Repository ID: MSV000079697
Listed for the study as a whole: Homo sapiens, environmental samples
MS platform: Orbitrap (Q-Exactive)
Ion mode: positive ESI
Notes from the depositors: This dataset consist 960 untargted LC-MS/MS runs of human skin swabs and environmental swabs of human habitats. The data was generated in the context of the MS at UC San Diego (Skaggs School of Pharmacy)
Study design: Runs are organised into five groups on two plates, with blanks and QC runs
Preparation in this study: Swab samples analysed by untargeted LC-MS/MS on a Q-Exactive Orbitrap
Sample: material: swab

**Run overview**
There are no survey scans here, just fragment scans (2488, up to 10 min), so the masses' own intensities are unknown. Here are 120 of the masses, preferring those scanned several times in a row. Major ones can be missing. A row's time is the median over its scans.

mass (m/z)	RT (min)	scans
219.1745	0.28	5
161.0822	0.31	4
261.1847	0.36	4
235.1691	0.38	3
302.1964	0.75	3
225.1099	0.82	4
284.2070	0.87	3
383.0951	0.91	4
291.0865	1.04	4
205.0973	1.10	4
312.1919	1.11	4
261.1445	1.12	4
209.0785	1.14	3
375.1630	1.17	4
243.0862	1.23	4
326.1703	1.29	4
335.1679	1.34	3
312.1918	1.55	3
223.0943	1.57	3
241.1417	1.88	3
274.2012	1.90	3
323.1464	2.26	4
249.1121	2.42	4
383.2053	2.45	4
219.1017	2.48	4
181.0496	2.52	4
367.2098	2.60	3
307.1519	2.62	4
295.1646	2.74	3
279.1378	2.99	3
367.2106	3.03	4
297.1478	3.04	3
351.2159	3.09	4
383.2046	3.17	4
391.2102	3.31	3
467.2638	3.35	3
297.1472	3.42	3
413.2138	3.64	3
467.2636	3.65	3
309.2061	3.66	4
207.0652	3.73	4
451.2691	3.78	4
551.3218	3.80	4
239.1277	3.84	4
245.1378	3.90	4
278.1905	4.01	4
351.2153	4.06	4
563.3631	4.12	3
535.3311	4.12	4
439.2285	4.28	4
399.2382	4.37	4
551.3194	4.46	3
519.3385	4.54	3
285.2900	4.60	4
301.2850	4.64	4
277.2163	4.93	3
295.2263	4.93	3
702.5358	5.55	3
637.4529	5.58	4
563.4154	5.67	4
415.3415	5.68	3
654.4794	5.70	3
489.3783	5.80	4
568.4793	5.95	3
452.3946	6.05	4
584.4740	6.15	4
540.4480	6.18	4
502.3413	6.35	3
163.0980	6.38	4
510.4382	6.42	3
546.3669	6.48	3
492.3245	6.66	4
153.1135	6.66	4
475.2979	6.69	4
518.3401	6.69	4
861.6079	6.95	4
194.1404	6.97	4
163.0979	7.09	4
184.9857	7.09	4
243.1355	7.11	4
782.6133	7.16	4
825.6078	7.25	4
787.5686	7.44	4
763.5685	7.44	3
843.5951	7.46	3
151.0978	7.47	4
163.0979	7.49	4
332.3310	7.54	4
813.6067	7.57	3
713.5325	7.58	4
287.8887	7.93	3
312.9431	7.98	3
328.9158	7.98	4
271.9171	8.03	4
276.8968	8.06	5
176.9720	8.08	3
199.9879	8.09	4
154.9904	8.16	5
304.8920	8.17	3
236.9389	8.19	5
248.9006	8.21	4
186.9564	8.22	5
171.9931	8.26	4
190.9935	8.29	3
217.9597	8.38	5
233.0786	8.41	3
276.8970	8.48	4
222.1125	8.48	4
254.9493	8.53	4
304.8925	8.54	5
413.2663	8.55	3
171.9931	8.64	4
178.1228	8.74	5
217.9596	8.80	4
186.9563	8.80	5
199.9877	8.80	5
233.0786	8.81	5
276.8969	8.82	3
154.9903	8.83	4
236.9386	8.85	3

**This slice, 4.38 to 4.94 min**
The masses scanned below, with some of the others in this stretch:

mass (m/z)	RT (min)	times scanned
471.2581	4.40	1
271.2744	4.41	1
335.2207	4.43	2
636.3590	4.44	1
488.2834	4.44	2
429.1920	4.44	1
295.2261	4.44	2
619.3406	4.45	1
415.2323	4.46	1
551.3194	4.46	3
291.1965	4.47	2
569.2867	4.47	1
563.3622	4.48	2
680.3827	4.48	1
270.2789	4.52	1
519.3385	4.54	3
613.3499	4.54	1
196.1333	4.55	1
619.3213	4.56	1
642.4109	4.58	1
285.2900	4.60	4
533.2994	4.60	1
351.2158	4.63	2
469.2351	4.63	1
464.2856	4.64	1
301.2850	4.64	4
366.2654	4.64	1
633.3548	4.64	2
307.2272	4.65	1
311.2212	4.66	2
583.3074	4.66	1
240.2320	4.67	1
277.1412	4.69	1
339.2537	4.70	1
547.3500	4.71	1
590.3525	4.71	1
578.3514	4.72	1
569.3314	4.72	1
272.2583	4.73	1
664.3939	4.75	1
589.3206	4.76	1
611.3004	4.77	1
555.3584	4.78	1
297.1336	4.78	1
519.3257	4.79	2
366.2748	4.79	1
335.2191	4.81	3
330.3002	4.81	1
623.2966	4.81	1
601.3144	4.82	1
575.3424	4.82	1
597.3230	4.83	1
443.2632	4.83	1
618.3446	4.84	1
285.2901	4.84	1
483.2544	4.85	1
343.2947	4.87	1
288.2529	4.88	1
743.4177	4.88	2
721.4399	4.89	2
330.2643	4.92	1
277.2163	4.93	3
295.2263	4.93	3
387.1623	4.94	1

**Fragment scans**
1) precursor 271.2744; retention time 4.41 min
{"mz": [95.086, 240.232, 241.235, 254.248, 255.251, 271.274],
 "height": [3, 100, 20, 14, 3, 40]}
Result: Ion C16H35N2O+, likely [M+H]+ of C16H34N2O; structure open.
Annotated peaks: 271.274 C16H35N2O+ (precursor); 254.248 C16H32NO+ (loss of NH3); 240.232 C15H30NO+ (loss of CH5N)
Candidates for C16H34N2O [M+H]+, with the chance of each: N-[3-(methylamino)propyl]dodecanamide, CCCCCCCCCCCC(=O)NCCCNC, p=25%; something else, p=75%

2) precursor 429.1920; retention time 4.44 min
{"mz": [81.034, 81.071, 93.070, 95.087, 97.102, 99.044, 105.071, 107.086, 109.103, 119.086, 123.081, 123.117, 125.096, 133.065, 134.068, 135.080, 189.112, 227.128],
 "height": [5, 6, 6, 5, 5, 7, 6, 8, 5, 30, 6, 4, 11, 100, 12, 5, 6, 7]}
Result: Ion formula C24H29O7+; adduct and structure open.
Annotated peaks: 227.128 C12H19O4+; 189.112 C9H17O4+; 135.080 C9H11O+; 133.065 C9H9O+; 125.096 C8H13O+; 123.117 C9H15+; 123.081 C8H11O+; 119.086 C9H11+; 107.086 C8H11+; 99.044 C5H7O2+; 97.102 C7H13+; 93.070 C7H9+; 81.071 C6H9+; 81.034 C5H5O+

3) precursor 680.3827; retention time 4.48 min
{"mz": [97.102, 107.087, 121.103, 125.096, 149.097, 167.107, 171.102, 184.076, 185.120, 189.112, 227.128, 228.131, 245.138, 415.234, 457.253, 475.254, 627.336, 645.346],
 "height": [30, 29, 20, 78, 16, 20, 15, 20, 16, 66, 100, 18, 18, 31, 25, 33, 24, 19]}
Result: Ion formula C32H58NO14+; adduct and structure open.
Annotated peaks: 645.346 C32H53O13+ (loss of H2O + NH3); 627.336 C32H51O12+ (loss of 2 H2O + NH3); 475.254 C23H39O10+; 415.234 C21H35O8+; 245.138 C12H21O5+; 227.128 C12H19O4+; 189.112 C9H17O4+; 185.120 C13H15N+•; 184.076 C12H10NO+; 171.102 C9H15O3+; 167.107 C10H15O2+; 149.097 C10H13O+; 125.096 C8H13O+; 97.102 C7H13+

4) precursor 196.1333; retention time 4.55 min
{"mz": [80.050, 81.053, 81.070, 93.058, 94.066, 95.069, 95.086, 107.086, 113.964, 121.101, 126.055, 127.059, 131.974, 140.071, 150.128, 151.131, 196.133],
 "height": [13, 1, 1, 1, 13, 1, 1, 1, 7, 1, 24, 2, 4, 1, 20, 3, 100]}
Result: Ion formula C11H18NO2+; adduct and structure open.
Annotated peaks: 196.133 C11H18NO2+ (precursor); 150.128 C10H16N+ (loss of CH2O2); 126.055 C6H8NO2+ (loss of C5H10); 95.086 C7H11+ (loss of C4H7NO2); 94.066 C6H8N+ (loss of C5H10O2); 81.070 C6H9+ (loss of C5H9NO2); 80.050 C5H6N+ (loss of C6H12O2)

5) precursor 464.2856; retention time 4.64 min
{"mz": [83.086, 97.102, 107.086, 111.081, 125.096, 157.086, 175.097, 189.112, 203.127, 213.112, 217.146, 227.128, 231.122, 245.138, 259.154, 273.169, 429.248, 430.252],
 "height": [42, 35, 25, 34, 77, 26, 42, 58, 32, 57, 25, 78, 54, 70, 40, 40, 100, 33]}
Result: Ion formula C22H42NO9+; adduct and structure open.
Annotated peaks: 429.248 C22H37O8+ (loss of H2O + NH3); 273.169 C14H25O5+ (loss of C8H17NO4); 259.154 C13H23O5+; 245.138 C12H21O5+; 231.122 C11H19O5+; 227.128 C12H19O4+; 217.146 C14H19NO+•; 213.112 C11H17O4+; 203.127 C10H19O4+; 189.112 C9H17O4+; 175.097 C8H15O4+; 157.086 C8H13O3+; 125.096 C8H13O+; 111.081 C7H11O+; 107.086 C8H11+; 97.102 C7H13+; 83.086 C6H11+

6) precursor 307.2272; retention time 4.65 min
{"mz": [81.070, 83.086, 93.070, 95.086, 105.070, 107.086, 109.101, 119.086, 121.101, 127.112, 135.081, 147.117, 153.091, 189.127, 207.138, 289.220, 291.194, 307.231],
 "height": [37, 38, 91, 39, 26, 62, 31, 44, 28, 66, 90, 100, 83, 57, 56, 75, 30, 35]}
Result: Ion formula C19H31O3+; adduct and structure open.
Annotated peaks: 207.138 C13H19O2+ (loss of C6H12O); 189.127 C13H17O+ (loss of C6H14O2); 153.091 C9H13O2+ (loss of C10H18O); 147.117 C11H15+ (loss of C8H16O3); 135.081 C9H11O+ (loss of C10H20O2); 127.112 C8H15O+ (loss of C11H16O2); 121.101 C9H13+ (loss of C10H18O3); 119.086 C9H11+ (loss of C10H20O3); 109.101 C8H13+ (loss of C11H18O3); 107.086 C8H11+; 105.070 C8H9+; 95.086 C7H11+; 93.070 C7H9+; 83.086 C6H11+; 81.070 C6H9+

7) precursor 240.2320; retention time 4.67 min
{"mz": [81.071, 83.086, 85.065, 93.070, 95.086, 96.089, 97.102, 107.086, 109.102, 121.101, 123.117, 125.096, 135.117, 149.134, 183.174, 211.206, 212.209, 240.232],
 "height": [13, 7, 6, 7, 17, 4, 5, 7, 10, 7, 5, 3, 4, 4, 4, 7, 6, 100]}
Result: Ion formula C15H30NO+; adduct and structure open.
Annotated peaks: 240.232 C15H30NO+ (precursor); 211.206 C14H27O+ (loss of CH3N); 183.174 C12H23O+ (loss of C3H7N); 125.096 C8H13O+ (loss of C7H17N); 123.117 C9H15+ (loss of C6H15NO); 121.101 C9H13+; 109.102 C8H13+ (loss of C7H17NO); 107.086 C8H11+; 97.102 C7H13+ (loss of C8H17NO); 95.086 C7H11+ (loss of C8H19NO); 93.070 C7H9+; 85.065 C5H9O+ (loss of C10H21N); 83.086 C6H11+ (loss of C9H19NO); 81.071 C6H9+ (loss of C9H21NO)

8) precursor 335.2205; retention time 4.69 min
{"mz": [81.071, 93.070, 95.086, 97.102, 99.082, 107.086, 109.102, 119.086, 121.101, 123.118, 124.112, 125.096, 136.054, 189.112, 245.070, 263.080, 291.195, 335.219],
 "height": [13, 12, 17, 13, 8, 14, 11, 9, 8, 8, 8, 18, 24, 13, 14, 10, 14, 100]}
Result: By mass alone: 125.096 C8H13O+, 124.112 C8H14N+, 121.101 C9H13+, 119.086 C9H11+, 109.102 C8H13+, 107.086 C8H11+, 97.102 C7H13+, 95.086 C7H11+, 93.070 C7H9+.

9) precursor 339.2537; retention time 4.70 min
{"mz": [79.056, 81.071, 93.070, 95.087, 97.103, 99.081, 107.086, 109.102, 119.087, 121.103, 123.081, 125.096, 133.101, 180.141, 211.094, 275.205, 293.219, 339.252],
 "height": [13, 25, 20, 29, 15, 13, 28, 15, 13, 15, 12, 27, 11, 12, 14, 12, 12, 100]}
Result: Ion C20H35O4+, likely [M+H]+ of C20H34O4; structure open.

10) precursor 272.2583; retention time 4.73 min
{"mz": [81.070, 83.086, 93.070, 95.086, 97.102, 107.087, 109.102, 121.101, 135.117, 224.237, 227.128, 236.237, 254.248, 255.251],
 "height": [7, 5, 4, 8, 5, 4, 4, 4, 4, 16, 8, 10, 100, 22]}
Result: Ion C16H34NO2+, likely [M+H]+ of C16H33NO2; structure open.
Annotated peaks: 254.248 C16H32NO+ (loss of H2O); 236.237 C16H30N+ (loss of 2 H2O); 224.237 C15H30N+ (loss of CH4O2); 97.102 C7H13+ (loss of C9H21NO2); 95.086 C7H11+; 93.070 C7H9+; 83.086 C6H11+ (loss of C10H23NO2); 81.070 C6H9+

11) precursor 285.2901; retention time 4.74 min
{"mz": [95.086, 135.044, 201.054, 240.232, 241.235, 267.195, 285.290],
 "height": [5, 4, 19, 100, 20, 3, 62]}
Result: Likely N-[3-(Dimethylamino)propyl]dodecanamide, CCCCCCCCCCCC(=O)NCCCN(C)C or a close isomer (C17H36N2O, [M+H]+).
Annotated peaks: 285.290 C17H37N2O+ (precursor); 240.232 C15H30NO+ (loss of C2H7N); 95.086 C7H11+

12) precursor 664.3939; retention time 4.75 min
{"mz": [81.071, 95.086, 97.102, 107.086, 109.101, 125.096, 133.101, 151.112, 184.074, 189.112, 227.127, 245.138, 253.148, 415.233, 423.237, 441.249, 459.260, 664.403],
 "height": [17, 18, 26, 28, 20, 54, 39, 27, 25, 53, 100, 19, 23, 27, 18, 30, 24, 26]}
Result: Ion formula C32H58NO13+; adduct and structure open.
Annotated peaks: 459.260 C23H39O9+; 441.249 C23H37O8+; 415.233 C21H35O8+; 253.148 C17H19NO+•; 245.138 C12H21O5+; 227.127 C12H19O4+; 189.112 C9H17O4+; 151.112 C10H15O+; 133.101 C10H13+; 125.096 C8H13O+; 109.101 C8H13+; 107.086 C8H11+; 97.102 C7H13+; 95.086 C7H11+; 81.071 C6H9+

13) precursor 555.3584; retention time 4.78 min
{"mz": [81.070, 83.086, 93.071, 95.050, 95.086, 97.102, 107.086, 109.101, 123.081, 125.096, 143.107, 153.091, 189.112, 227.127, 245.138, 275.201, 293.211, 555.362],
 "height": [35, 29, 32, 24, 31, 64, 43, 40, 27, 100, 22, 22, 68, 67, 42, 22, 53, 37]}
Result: By mass alone: 125.096 C8H13O+, 123.081 C8H11O+, 109.101 C8H13+, 107.086 C8H11+, 97.102 C7H13+, 95.086 C7H11+, 95.050 C6H7O+, 83.086 C6H11+, 81.070 C6H9+. Tentative formulas, best first: C28H51N4O5S+ 0.08.

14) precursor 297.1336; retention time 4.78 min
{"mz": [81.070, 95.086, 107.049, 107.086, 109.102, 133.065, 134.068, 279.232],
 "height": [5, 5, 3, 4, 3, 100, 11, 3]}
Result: Ion C15H21O6+, likely [M+H]+ of C15H20O6; structure open.
Annotated peaks: 133.065 C9H9O+ (loss of C6H12O5); 107.086 C8H11+ (loss of C7H10O6); 95.086 C7H11+; 81.070 C6H9+

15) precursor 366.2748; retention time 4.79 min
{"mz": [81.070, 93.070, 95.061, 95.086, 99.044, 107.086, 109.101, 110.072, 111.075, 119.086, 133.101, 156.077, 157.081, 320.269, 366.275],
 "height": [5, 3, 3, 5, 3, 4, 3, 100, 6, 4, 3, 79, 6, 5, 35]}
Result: Ion C20H36N3O3+, likely [M+H]+ of C20H35N3O3; structure open. Likely class: Carboxylic acids and derivatives.
Annotated peaks: 366.275 C20H36N3O3+ (precursor); 320.269 C19H34N3O+ (loss of CH2O2); 156.077 C6H10N3O2+; 110.072 C5H8N3+; 95.086 C7H11+; 81.070 C6H9+
Candidates for C20H35N3O3 [M+H]+, with the chance of each: C14:0 N-Acyl Histidine, CCCCCCCCCCCCCC(=O)NC(Cc1cnc[nH]1)C(=O)O, p=14%; something else, p=86%

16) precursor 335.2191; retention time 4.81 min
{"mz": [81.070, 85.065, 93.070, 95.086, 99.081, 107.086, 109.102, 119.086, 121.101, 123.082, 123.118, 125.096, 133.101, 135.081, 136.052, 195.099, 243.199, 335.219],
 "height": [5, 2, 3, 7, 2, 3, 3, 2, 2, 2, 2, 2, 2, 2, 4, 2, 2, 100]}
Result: Ion C18H32NaO4+, likely [M+Na]+ of C18H32O4; structure open. A better scan would help confirm this.
Annotated peaks: 335.219 C18H32NaO4+ (precursor); 195.099 C9H16NaO3+ (loss of C9H16O); 136.052 C8H8O2+•; 135.081 C9H11O+; 133.101 C10H13+; 125.096 C8H13O+; 121.101 C9H13+; 119.086 C9H11+; 109.102 C8H13+; 107.086 C8H11+; 99.081 C6H11O+; 95.086 C7H11+; 93.070 C7H9+; 85.065 C5H9O+; 81.070 C6H9+

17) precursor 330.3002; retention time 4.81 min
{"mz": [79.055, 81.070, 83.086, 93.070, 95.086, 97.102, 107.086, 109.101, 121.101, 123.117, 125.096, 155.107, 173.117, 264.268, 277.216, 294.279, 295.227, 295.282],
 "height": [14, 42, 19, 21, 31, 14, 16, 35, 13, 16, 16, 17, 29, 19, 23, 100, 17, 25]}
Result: Tentative composition C19H40NO3+.
Annotated peaks: 294.279 C19H36NO+ (loss of 2 H2O); 264.268 C18H34N+; 173.117 C9H17O3+ (loss of C10H23N); 155.107 C9H15O2+; 125.096 C8H13O+; 123.117 C9H15+; 121.101 C9H13+; 109.101 C8H13+; 107.086 C8H11+; 97.102 C7H13+; 95.086 C7H11+; 93.070 C7H9+; 83.086 C6H11+; 81.070 C6H9+; 79.055 C6H7+

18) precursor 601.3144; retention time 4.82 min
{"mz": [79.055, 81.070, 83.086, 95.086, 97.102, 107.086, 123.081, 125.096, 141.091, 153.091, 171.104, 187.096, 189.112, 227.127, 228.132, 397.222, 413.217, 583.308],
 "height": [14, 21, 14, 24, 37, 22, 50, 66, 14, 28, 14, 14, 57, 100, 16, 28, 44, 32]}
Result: By mass alone: 125.096 C8H13O+, 123.081 C8H11O+, 107.086 C8H11+, 97.102 C7H13+, 95.086 C7H11+, 83.086 C6H11+, 81.070 C6H9+, 79.055 C6H7+.

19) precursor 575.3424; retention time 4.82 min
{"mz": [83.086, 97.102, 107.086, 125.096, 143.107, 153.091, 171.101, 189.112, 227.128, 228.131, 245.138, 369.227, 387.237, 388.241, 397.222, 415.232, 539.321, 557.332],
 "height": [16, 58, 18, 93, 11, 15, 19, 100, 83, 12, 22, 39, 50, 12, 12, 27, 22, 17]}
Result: Tentative composition C29H51O11+.
Annotated peaks: 557.332 C29H49O10+ (loss of H2O); 539.321 C29H47O9+ (loss of 2 H2O); 415.232 C21H35O8+ (loss of C8H16O3); 397.222 C21H33O7+ (loss of C8H18O4); 387.237 C20H35O7+ (loss of C9H16O4); 369.227 C20H33O6+; 245.138 C12H21O5+; 227.128 C12H19O4+; 189.112 C9H17O4+; 171.101 C9H15O3+; 153.091 C9H13O2+; 143.107 C8H15O2+; 125.096 C8H13O+; 107.086 C8H11+; 97.102 C7H13+; 83.086 C6H11+

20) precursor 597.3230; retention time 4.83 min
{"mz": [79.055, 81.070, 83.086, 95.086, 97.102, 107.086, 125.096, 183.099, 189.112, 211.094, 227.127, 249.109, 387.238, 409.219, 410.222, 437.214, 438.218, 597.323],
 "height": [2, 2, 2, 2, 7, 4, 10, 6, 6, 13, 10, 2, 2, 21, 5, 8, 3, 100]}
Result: Tentative composition C29H50NaO11+.
Annotated peaks: 597.323 C29H50NaO11+ (precursor); 437.214 C21H34NaO8+ (loss of C8H16O3); 409.219 C20H34NaO7+ (loss of C9H16O4); 249.109 C12H18NaO4+; 227.127 C12H19O4+; 211.094 C9H16NaO4+; 189.112 C9H17O4+; 183.099 C8H16NaO3+; 125.096 C8H13O+; 107.086 C8H11+; 97.102 C7H13+; 95.086 C7H11+; 83.086 C6H11+; 81.070 C6H9+; 79.055 C6H7+

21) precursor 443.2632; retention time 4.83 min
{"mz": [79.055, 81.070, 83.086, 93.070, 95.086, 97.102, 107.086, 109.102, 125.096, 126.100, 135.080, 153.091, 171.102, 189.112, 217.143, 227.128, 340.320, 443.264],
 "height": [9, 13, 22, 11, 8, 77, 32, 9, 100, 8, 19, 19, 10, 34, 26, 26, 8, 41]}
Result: Ion formula C23H39O8+; adduct and structure open.
Annotated peaks: 443.264 C23H39O8+ (precursor); 227.128 C12H19O4+; 217.143 C11H21O4+; 189.112 C9H17O4+; 171.102 C9H15O3+; 153.091 C9H13O2+; 135.080 C9H11O+; 125.096 C8H13O+; 109.102 C8H13+; 107.086 C8H11+; 97.102 C7H13+; 95.086 C7H11+; 93.070 C7H9+; 83.086 C6H11+; 81.070 C6H9+; 79.055 C6H7+

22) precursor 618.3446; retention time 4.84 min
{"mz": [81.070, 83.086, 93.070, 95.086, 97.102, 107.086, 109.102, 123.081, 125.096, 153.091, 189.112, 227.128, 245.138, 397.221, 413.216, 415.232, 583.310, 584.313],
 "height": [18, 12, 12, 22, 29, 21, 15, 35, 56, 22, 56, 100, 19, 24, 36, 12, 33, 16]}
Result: Mass differences fit H2O + NH3 to 583.310. By mass alone: 125.096 C8H13O+, 123.081 C8H11O+, 109.102 C8H13+, 107.086 C8H11+, 97.102 C7H13+, 95.086 C7H11+, 93.070 C7H9+, 83.086 C6H11+, 81.070 C6H9+.

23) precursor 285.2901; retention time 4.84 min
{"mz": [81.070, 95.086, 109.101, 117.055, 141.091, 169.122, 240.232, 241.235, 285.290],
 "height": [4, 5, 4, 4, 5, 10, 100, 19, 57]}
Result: Likely N-[3-(Dimethylamino)propyl]dodecanamide, CCCCCCCCCCCC(=O)NCCCN(C)C or a close isomer (C17H36N2O, [M+H]+). Likely class: Fatty Acyls.
Annotated peaks: 285.290 C17H37N2O+ (precursor); 240.232 C15H30NO+ (loss of C2H7N); 95.086 C7H11+

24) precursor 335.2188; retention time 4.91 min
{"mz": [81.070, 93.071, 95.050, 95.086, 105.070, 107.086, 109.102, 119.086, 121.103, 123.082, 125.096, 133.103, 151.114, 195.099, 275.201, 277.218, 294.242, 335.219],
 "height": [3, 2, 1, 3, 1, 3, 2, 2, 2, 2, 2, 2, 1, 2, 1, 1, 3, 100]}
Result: Ion formula C18H32NaO4+; adduct and structure open.

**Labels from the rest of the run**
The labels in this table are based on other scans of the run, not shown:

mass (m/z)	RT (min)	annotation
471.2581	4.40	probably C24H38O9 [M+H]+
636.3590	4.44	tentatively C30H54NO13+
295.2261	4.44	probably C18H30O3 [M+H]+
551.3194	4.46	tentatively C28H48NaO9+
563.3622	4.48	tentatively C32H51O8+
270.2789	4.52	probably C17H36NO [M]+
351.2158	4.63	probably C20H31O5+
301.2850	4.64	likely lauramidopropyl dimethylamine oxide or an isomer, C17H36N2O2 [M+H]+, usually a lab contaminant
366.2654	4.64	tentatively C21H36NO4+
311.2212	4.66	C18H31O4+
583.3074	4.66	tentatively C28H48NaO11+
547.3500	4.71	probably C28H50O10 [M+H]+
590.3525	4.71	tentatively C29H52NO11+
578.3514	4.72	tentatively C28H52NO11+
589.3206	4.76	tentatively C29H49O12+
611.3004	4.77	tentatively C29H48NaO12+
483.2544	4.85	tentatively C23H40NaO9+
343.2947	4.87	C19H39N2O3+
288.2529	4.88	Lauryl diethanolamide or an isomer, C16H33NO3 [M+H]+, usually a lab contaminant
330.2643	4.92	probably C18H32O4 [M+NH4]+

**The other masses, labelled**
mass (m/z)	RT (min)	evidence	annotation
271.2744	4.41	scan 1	probably C16H34N2O [M+H]+
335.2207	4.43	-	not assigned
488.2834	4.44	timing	probably [M+NH4]+ of the molecule that gives 471.2581 (C24H38O9)
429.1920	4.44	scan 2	C24H29O7+
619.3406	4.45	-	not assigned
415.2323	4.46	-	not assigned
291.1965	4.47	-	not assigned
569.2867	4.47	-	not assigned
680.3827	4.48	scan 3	C32H58NO14+
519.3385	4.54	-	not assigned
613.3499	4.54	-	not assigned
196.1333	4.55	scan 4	C11H18NO2+
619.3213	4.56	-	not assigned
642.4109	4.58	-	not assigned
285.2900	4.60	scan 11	likely N-[3-(Dimethylamino)propyl]dodecanamide or an isomer, C17H36N2O [M+H]+, usually a lab contaminant
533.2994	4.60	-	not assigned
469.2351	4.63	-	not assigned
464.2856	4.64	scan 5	C22H42NO9+
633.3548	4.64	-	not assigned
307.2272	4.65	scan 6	C19H31O3+
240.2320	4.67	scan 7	C15H30NO+
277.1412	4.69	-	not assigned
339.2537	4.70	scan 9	probably C20H34O4 [M+H]+
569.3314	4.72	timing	probably [M+Na]+ of the molecule that gives 547.3500 (C28H50O10)
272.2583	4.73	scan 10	probably C16H33NO2 [M+H]+
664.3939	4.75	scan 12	C32H58NO13+
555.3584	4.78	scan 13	not assigned
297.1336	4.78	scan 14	probably C15H20O6 [M+H]+
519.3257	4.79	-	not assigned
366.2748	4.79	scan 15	probably C20H35N3O3 [M+H]+
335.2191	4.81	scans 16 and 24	probably C18H32O4 [M+Na]+
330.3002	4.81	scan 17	tentatively C19H40NO3+
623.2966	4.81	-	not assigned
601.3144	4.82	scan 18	not assigned
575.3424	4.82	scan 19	tentatively C29H51O11+
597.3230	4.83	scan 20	tentatively C29H50NaO11+
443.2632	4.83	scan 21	C23H39O8+
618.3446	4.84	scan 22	not assigned
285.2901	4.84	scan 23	likely N-[3-(Dimethylamino)propyl]dodecanamide or an isomer, C17H36N2O [M+H]+, usually a lab contaminant
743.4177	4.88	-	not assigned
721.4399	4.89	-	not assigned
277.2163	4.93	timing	probably [M+H-2H2O]+ of the molecule that gives 330.2643 (C18H32O4)
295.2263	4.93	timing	probably [M+H-H2O]+ of the molecule that gives 330.2643 (C18H32O4)
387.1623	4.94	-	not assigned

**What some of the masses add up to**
- At 4.40 min, 2 masses probably come from one molecule, C24H38O9: 471.2581 [M+H]+ and 488.2834 [M+NH4]+.
- At 4.71 min, 2 masses probably come from one molecule, C28H50O10: 547.3500 [M+H]+ and 569.3314 [M+Na]+.
- At 4.92 min, 3 masses probably come from one molecule, C18H32O4: 330.2643 [M+NH4]+, 295.2263 [M+H-H2O]+ and 277.2163 [M+H-2H2O]+.